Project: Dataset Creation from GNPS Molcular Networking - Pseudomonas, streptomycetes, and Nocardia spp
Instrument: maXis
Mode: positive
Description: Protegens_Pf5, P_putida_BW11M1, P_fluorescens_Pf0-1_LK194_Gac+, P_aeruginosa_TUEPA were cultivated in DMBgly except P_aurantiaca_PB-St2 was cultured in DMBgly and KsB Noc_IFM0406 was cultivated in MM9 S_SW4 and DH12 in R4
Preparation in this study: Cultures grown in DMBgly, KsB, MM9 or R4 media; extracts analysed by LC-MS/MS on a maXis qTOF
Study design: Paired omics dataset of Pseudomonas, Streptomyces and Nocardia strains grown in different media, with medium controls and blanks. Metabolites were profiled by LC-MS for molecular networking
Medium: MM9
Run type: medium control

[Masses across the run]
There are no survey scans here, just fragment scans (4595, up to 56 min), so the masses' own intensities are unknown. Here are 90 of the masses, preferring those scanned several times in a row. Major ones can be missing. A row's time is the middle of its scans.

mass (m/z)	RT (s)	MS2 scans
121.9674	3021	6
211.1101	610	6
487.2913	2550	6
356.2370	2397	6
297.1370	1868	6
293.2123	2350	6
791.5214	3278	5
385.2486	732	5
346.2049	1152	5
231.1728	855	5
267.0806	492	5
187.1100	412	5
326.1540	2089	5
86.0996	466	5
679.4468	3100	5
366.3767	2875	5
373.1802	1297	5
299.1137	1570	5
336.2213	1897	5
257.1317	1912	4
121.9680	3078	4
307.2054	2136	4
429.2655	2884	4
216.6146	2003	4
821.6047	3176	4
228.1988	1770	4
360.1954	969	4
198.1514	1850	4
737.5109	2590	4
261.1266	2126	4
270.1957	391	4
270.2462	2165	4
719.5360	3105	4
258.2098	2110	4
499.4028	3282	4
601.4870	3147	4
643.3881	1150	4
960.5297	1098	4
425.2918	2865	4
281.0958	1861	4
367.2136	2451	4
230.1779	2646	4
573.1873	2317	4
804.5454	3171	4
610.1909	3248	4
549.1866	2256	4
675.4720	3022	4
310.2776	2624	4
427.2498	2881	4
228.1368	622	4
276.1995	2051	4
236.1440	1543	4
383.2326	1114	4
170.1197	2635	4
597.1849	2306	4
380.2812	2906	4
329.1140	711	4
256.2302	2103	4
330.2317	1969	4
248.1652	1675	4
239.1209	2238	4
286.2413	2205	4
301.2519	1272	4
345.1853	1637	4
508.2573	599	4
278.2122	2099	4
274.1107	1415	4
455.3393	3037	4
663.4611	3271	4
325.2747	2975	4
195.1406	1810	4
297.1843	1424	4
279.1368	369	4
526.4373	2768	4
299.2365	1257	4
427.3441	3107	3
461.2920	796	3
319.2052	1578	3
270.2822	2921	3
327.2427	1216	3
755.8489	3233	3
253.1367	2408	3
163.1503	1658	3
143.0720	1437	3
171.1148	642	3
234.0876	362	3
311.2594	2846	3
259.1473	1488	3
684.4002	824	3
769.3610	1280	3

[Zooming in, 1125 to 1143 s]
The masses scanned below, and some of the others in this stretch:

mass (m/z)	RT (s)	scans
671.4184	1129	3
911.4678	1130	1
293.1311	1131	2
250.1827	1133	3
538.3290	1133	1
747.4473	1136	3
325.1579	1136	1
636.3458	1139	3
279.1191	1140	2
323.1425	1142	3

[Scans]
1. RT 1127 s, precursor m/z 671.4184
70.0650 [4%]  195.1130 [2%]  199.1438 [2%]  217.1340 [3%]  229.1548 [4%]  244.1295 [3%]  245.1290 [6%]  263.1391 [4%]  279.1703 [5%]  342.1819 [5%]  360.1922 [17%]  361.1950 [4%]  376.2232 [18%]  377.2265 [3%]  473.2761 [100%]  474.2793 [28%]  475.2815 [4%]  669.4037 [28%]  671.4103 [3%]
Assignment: Tentatively CC(C)CC(NC(=O)C(Cc1ccccc1)NC(=O)C1CCCN1C(=O)C1CCCN1C(=O)C(NC(=O)C(N)C(C)C)C(C)C)C(=O)O or a related isomer (C35H54N6O7, [M+H]+). Confidence 0.57. Class: Polypeptides.
Peak formulas, by exact mass:
- 229.1548: C11H21N2O3+
- 245.1290: C14H17N2O2+
- 263.1391: C14H19N2O3+
- 279.1703: C15H23N2O3+
- 342.1819: C19H24N3O3+
- 360.1922: C19H26N3O4+
- 376.2232: C20H30N3O4+
- 473.2761: C25H37N4O5+

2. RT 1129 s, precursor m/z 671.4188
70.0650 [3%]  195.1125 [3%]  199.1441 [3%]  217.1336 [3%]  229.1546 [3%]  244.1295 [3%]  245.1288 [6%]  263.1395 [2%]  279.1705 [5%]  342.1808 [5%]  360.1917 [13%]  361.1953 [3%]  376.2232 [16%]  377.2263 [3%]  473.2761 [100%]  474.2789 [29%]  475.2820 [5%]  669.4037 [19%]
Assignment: Tentatively CC(C)CC(NC(=O)C(Cc1ccccc1)NC(=O)C1CCCN1C(=O)C1CCCN1C(=O)C(NC(=O)C(N)C(C)C)C(C)C)C(=O)O or a related isomer (C35H54N6O7, [M+H]+). Confidence 0.57. Class: Polypeptides.
Peak formulas, by exact mass:
- 245.1288: C14H17N2O2+
- 279.1705: C15H23N2O3+
- 342.1808: C19H24N3O3+
- 360.1917: C19H26N3O4+
- 376.2232: C20H30N3O4+
- 473.2761: C25H37N4O5+

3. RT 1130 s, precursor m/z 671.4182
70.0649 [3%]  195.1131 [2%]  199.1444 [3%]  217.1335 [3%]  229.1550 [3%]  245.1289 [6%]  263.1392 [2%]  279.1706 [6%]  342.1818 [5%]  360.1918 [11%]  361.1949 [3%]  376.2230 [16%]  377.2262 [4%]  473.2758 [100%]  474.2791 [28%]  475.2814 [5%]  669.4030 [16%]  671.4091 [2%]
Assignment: Tentatively CC(C)CC(NC(=O)C(Cc1ccccc1)NC(=O)C1CCCN1C(=O)C1CCCN1C(=O)C(NC(=O)C(N)C(C)C)C(C)C)C(=O)O or a related isomer (C35H54N6O7, [M+H]+). Confidence 0.57. Class: Polypeptides.
Peak formulas, by exact mass:
- 245.1289: C14H17N2O2+
- 279.1706: C15H23N2O3+
- 342.1818: C19H24N3O3+
- 360.1918: C19H26N3O4+
- 376.2230: C20H30N3O4+
- 473.2758: C25H37N4O5+

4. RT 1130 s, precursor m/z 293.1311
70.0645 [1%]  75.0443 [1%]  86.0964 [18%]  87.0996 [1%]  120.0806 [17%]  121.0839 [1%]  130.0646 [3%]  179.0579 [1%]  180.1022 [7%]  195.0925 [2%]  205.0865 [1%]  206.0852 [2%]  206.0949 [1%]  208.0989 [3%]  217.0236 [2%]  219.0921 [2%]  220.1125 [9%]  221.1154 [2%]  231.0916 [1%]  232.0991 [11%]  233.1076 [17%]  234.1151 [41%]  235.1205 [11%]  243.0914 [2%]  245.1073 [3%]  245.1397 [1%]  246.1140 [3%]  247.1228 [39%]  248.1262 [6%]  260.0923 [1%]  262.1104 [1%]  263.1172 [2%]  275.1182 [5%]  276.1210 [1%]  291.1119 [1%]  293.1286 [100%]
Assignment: Likely formula C18H16N2O2 ([M+H]+, ion C18H17N2O2+). Confidence 0.87.
Peak formulas, by exact mass:
- 120.0806: C8H10N+
- 130.0646: C9H8N+
- 195.0925: C13H11N2+ (loss of C5H6O2)
- 219.0921: C15H11N2+ (loss of C3H6O2)
- 220.1125: C16H14N+ (loss of C2H3NO2)
- 232.0991: C16H12N2+•
- 233.1076: C16H13N2+ (loss of C2H4O2)
- 234.1151: C16H14N2+•
- 245.1073: C17H13N2+ (loss of CH4O2)
- 247.1228: C17H15N2+ (loss of CH2O2)
- 263.1172: C17H15N2O+ (loss of CH2O)
- 275.1182: C18H15N2O+ (loss of H2O)
- 293.1286: precursor

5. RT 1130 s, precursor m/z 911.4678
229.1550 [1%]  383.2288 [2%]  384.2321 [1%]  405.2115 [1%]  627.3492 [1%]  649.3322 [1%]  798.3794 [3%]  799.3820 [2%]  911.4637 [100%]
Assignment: Tentative composition C46H64N8NaO10+. Confidence 0.66.
Ranked candidates for C46H64N8O10 [M+Na]+:
- CCC(C)C(NC(=O)C1CCCN1C(=O)CNC(=O)C1CCCN1C(=O)C(Cc1ccccc1)NC(=O)C1CCCN1C(=O)C(Cc1ccc(O)cc1)NC(=O)C(N)C(C)C)C(=O)O 0.28
- CC(C)CC(NC(=O)C1CCCN1C(=O)CNC(=O)C1CCCN1C(=O)C(Cc1ccccc1)NC(=O)C1CCCN1C(=O)C(Cc1ccc(O)cc1)NC(=O)C(N)C(C)C)C(=O)O (in silico) 0.04
- not listed 0.68
Peak formulas, by exact mass:
- 229.1550: C11H21N2O3+
- 798.3794: C40H53N7NaO9+
- 911.4637: precursor

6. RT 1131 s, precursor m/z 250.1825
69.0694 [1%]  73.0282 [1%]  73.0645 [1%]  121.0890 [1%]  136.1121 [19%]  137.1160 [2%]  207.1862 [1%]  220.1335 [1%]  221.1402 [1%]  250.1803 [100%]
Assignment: The ion is C15H24NO2+. Confidence 1.00.
Peak formulas, by exact mass:
- 69.0694: C5H9+
- 136.1121: C9H14N+
- 250.1803: precursor

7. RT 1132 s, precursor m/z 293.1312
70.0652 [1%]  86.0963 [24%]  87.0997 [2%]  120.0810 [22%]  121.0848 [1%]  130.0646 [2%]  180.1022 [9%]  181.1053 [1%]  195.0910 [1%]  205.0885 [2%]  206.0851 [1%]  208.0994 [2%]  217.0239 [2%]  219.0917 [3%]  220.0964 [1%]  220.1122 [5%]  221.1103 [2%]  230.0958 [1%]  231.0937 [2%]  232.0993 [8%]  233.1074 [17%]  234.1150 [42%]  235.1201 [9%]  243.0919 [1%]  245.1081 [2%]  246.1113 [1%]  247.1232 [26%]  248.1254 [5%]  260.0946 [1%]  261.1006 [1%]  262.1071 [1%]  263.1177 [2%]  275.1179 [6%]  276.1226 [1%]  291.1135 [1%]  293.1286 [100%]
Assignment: Likely formula C18H16N2O2 ([M+H]+, ion C18H17N2O2+). Confidence 0.88.
Peak formulas, by exact mass:
- 120.0810: C8H10N+
- 130.0646: C9H8N+
- 219.0917: C15H11N2+ (loss of C3H6O2)
- 220.1122: C16H14N+ (loss of C2H3NO2)
- 232.0993: C16H12N2+•
- 233.1074: C16H13N2+ (loss of C2H4O2)
- 234.1150: C16H14N2+•
- 245.1081: C17H13N2+ (loss of CH4O2)
- 247.1232: C17H15N2+ (loss of CH2O2)
- 275.1179: C18H15N2O+ (loss of H2O)
- 293.1286: precursor

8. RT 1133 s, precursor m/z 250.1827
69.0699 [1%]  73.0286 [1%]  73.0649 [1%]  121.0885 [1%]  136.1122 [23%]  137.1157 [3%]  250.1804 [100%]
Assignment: The ion is C15H24NO2+. Confidence 1.00.
Peak formulas, by exact mass:
- 69.0699: C5H9+
- 73.0286: C3H5O2+
- 73.0649: C4H9O+
- 136.1122: C9H14N+
- 250.1804: precursor

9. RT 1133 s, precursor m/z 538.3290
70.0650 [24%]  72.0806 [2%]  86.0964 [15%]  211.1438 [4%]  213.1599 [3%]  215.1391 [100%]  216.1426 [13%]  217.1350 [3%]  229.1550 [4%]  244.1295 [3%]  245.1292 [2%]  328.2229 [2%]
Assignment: The ion is C26H44N5O7+. Confidence 0.99. Class: Polypeptides.
Peak formulas, by exact mass:
- 70.0650: C4H8N+
- 86.0964: C5H12N+
- 211.1438: C11H19N2O2+
- 215.1391: C10H19N2O3+
- 229.1550: C11H21N2O3+

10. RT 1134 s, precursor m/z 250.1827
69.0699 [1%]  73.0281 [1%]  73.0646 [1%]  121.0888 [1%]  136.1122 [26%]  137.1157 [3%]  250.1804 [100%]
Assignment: The ion is C15H24NO2+. Confidence 1.00.
Peak formulas, by exact mass:
- 136.1122: C9H14N+
- 250.1804: precursor

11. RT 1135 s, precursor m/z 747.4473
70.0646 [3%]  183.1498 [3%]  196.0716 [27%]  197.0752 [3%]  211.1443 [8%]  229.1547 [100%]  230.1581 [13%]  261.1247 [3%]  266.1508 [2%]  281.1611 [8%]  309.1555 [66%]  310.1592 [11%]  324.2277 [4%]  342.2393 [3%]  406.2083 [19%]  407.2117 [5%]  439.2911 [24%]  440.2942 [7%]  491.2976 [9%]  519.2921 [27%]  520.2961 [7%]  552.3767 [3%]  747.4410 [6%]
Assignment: Likely formula C36H58N8O9 ([M+H]+, ion C36H59N8O9+). Confidence 0.92.
Peak formulas, by exact mass:
- 196.0716: C8H10N3O3+
- 211.1443: C11H19N2O2+
- 229.1547: C11H21N2O3+
- 281.1611: C13H21N4O3+
- 324.2277: C17H30N3O3+
- 519.2921: C25H39N6O6+
- 747.4410: precursor

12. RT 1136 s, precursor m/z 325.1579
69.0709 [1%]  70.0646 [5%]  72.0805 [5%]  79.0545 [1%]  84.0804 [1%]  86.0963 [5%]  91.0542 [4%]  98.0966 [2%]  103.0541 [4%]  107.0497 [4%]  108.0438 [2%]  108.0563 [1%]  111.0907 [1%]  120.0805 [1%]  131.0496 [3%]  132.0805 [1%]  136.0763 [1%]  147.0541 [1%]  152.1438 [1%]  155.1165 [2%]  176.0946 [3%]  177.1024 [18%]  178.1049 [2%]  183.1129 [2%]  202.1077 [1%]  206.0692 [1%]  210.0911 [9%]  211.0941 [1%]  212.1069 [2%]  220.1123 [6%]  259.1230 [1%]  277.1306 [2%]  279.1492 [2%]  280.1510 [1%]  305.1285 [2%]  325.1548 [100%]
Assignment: Likely formula C19H20N2O3 ([M+H]+, ion C19H21N2O3+). Confidence 0.84.
Peak formulas, by exact mass:
- 69.0709: C5H9+
- 70.0646: C4H8N+
- 72.0805: C4H10N+
- 79.0545: C6H7+
- 84.0804: C5H10N+
- 86.0963: C5H12N+
- 91.0542: C7H7+
- 98.0966: C6H12N+
- 103.0541: C8H7+
- 107.0497: C7H7O+
- 108.0438: C6H6NO+
- 120.0805: C8H10N+
- 131.0496: C9H7O+
- 132.0805: C9H10N+
- 136.0763: C8H10NO+
- 176.0946: C10H12N2O+•
- 177.1024: C10H13N2O+
- 183.1129: C9H15N2O2+
- 210.0911: C14H12NO+
- 212.1069: C14H14NO+
- 220.1123: C16H14N+
- 259.1230: C18H15N2+
- 279.1492: C18H19N2O+ (loss of CH2O2)
- 325.1548: precursor

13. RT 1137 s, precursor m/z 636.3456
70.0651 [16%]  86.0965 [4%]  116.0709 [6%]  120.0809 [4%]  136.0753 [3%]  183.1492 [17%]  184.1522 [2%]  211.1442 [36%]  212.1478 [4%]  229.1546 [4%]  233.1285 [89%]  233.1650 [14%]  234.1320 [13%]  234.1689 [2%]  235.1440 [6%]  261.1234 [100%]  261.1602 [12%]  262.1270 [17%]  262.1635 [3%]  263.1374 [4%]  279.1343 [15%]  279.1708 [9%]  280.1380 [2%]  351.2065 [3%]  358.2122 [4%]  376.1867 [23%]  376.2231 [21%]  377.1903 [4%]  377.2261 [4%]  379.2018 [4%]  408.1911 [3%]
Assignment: Likely formula C34H45N5O7 ([M+H]+, ion C34H46N5O7+). Confidence 0.98.
Ranked candidates for C34H45N5O7 [M+H]+:
- CCC(C)C(NC(=O)C(N)Cc1ccccc1)C(=O)N1CCCC1C(=O)NC(Cc1ccc(O)cc1)C(=O)N1CCCC1C(=O)O (in silico) 0.07
- CC(C)CC(NC(=O)C(N)Cc1ccccc1)C(=O)N1CCCC1C(=O)NC(Cc1ccc(O)cc1)C(=O)N1CCCC1C(=O)O (in silico) 0.05
- not listed 0.88
Peak formulas, by exact mass:
- 70.0651: C4H8N+
- 116.0709: C5H10NO2+
- 183.1492: C10H19N2O+
- 211.1442: C11H19N2O2+
- 229.1546: C11H21N2O3+
- 233.1285: C13H17N2O2+
- 233.1650: C14H21N2O+
- 235.1440: C13H19N2O2+
- 261.1234: C14H17N2O3+
- 261.1602: C15H21N2O2+
- 279.1343: C14H19N2O4+
- 279.1708: C15H23N2O3+
- 358.2122: C20H28N3O3+
- 376.1867: C19H26N3O5+
- 376.2231: C20H30N3O4+
- 379.2018: C23H27N2O3+

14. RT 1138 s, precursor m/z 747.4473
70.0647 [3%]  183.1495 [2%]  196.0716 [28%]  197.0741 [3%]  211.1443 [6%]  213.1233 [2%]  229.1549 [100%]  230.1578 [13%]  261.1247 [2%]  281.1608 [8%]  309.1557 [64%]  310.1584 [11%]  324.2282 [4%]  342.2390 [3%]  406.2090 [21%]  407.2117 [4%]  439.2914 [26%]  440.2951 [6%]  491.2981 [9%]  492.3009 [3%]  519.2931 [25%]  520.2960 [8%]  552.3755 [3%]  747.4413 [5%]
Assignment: Likely formula C36H58N8O9 ([M+H]+, ion C36H59N8O9+). Confidence 0.92.
Peak formulas, by exact mass:
- 196.0716: C8H10N3O3+
- 211.1443: C11H19N2O2+
- 229.1549: C11H21N2O3+
- 324.2282: C17H30N3O3+
- 519.2931: C25H39N6O6+
- 747.4413: precursor

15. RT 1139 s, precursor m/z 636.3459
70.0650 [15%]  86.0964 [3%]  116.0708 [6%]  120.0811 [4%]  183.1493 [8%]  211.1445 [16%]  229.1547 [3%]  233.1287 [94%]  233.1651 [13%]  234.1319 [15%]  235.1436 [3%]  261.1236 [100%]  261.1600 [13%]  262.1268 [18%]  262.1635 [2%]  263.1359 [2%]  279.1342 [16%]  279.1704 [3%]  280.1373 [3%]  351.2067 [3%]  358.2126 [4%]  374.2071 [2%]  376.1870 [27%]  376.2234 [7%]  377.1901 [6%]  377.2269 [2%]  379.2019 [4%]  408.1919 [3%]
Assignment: Likely formula C34H45N5O7 ([M+H]+, ion C34H46N5O7+). Confidence 0.99.
Ranked candidates for C34H45N5O7 [M+H]+:
- CCC(C)C(NC(=O)C(N)Cc1ccccc1)C(=O)N1CCCC1C(=O)NC(Cc1ccc(O)cc1)C(=O)N1CCCC1C(=O)O (in silico) 0.07
- CC(C)CC(NC(=O)C(N)Cc1ccccc1)C(=O)N1CCCC1C(=O)NC(Cc1ccc(O)cc1)C(=O)N1CCCC1C(=O)O (in silico) 0.05
- not listed 0.88
Peak formulas, by exact mass:
- 70.0650: C4H8N+
- 116.0708: C5H10NO2+
- 183.1493: C10H19N2O+
- 211.1445: C11H19N2O2+
- 233.1287: C13H17N2O2+
- 233.1651: C14H21N2O+
- 261.1236: C14H17N2O3+
- 261.1600: C15H21N2O2+
- 279.1342: C14H19N2O4+
- 376.1870: C19H26N3O5+
- 376.2234: C20H30N3O4+

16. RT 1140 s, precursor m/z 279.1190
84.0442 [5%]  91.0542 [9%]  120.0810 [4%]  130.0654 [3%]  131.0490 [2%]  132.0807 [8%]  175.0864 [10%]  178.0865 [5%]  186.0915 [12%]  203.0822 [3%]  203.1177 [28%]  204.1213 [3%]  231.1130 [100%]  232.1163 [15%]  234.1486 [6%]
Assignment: Likely formula C14H18N2O2S ([M+H]+, ion C14H19N2O2S+). Confidence 0.98. Class: Carboxylic acids and derivatives.
Ranked candidates for C14H18N2O2S [M+H]+:
- 3-benzyl-6-(2-methylsulfanylethyl)piperazine-2,5-dione, CSCCC1NC(=O)C(Cc2ccccc2)NC1=O (in silico) 0.21
- not listed 0.79
Peak formulas, by exact mass:
- 84.0442: C4H6NO+
- 91.0542: C7H7+
- 120.0810: C8H10N+
- 132.0807: C9H10N+
- 175.0864: C10H11N2O+
- 178.0865: C10H12NO2+
- 186.0915: C12H12NO+ (loss of C2H7NOS)
- 203.1177: C12H15N2O+ (loss of C2H4OS)
- 231.1130: C13H15N2O2+ (loss of CH4S)

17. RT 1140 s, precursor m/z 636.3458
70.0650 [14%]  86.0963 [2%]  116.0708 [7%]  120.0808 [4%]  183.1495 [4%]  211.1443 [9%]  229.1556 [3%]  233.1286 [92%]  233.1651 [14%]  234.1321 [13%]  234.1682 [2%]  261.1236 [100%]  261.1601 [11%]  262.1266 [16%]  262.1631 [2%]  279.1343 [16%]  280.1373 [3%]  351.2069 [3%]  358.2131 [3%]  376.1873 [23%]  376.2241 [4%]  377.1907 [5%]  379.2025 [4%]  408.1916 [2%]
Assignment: Likely formula C34H45N5O7 ([M+H]+, ion C34H46N5O7+). Confidence 1.00.
Ranked candidates for C34H45N5O7 [M+H]+:
- CCC(C)C(NC(=O)C(N)Cc1ccccc1)C(=O)N1CCCC1C(=O)NC(Cc1ccc(O)cc1)C(=O)N1CCCC1C(=O)O (in silico) 0.07
- CC(C)CC(NC(=O)C(N)Cc1ccccc1)C(=O)N1CCCC1C(=O)NC(Cc1ccc(O)cc1)C(=O)N1CCCC1C(=O)O (in silico) 0.05
- not listed 0.88
Peak formulas, by exact mass:
- 70.0650: C4H8N+
- 116.0708: C5H10NO2+
- 183.1495: C10H19N2O+
- 211.1443: C11H19N2O2+
- 233.1286: C13H17N2O2+
- 233.1651: C14H21N2O+
- 261.1236: C14H17N2O3+
- 261.1601: C15H21N2O2+
- 279.1343: C14H19N2O4+
- 376.1873: C19H26N3O5+
- 376.2241: C20H30N3O4+
- 379.2025: C23H27N2O3+

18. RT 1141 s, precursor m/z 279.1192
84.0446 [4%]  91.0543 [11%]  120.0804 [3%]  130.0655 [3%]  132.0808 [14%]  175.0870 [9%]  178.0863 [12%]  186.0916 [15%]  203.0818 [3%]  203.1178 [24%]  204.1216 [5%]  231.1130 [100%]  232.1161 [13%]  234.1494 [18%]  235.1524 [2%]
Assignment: Likely formula C14H18N2O2S ([M+H]+, ion C14H19N2O2S+). Confidence 0.96. Class: Carboxylic acids and derivatives.
Ranked candidates for C14H18N2O2S [M+H]+:
- 3-benzyl-6-(2-methylsulfanylethyl)piperazine-2,5-dione, CSCCC1NC(=O)C(Cc2ccccc2)NC1=O (in silico) 0.21
- not listed 0.79
Peak formulas, by exact mass:
- 91.0543: C7H7+
- 132.0808: C9H10N+
- 175.0870: C10H11N2O+
- 178.0863: C10H12NO2+
- 186.0916: C12H12NO+ (loss of C2H7NOS)
- 203.1178: C12H15N2O+ (loss of C2H4OS)
- 231.1130: C13H15N2O2+ (loss of CH4S)

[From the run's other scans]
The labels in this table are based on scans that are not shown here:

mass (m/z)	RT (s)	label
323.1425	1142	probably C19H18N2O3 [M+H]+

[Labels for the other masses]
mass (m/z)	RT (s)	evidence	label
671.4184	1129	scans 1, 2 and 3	tentatively CC(C)CC(NC(=O)C(Cc1ccccc1)NC(=O)C1CCCN1C(=O)C1CCCN1C(=O)C(NC(=O)C(N)C(C)C)C(C)C)C(=O)O or an isomer, C35H54N6O7 [M+H]+
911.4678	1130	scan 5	tentatively C46H64N8NaO10+
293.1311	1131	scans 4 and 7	probably C18H16N2O2 [M+H]+
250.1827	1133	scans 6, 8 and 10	C15H24NO2+
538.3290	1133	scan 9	C26H44N5O7+
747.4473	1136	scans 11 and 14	probably C36H58N8O9 [M+H]+
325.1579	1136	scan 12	probably C19H20N2O3 [M+H]+
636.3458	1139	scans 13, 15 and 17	probably C34H45N5O7 [M+H]+
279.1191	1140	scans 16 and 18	probably C14H18N2O2S [M+H]+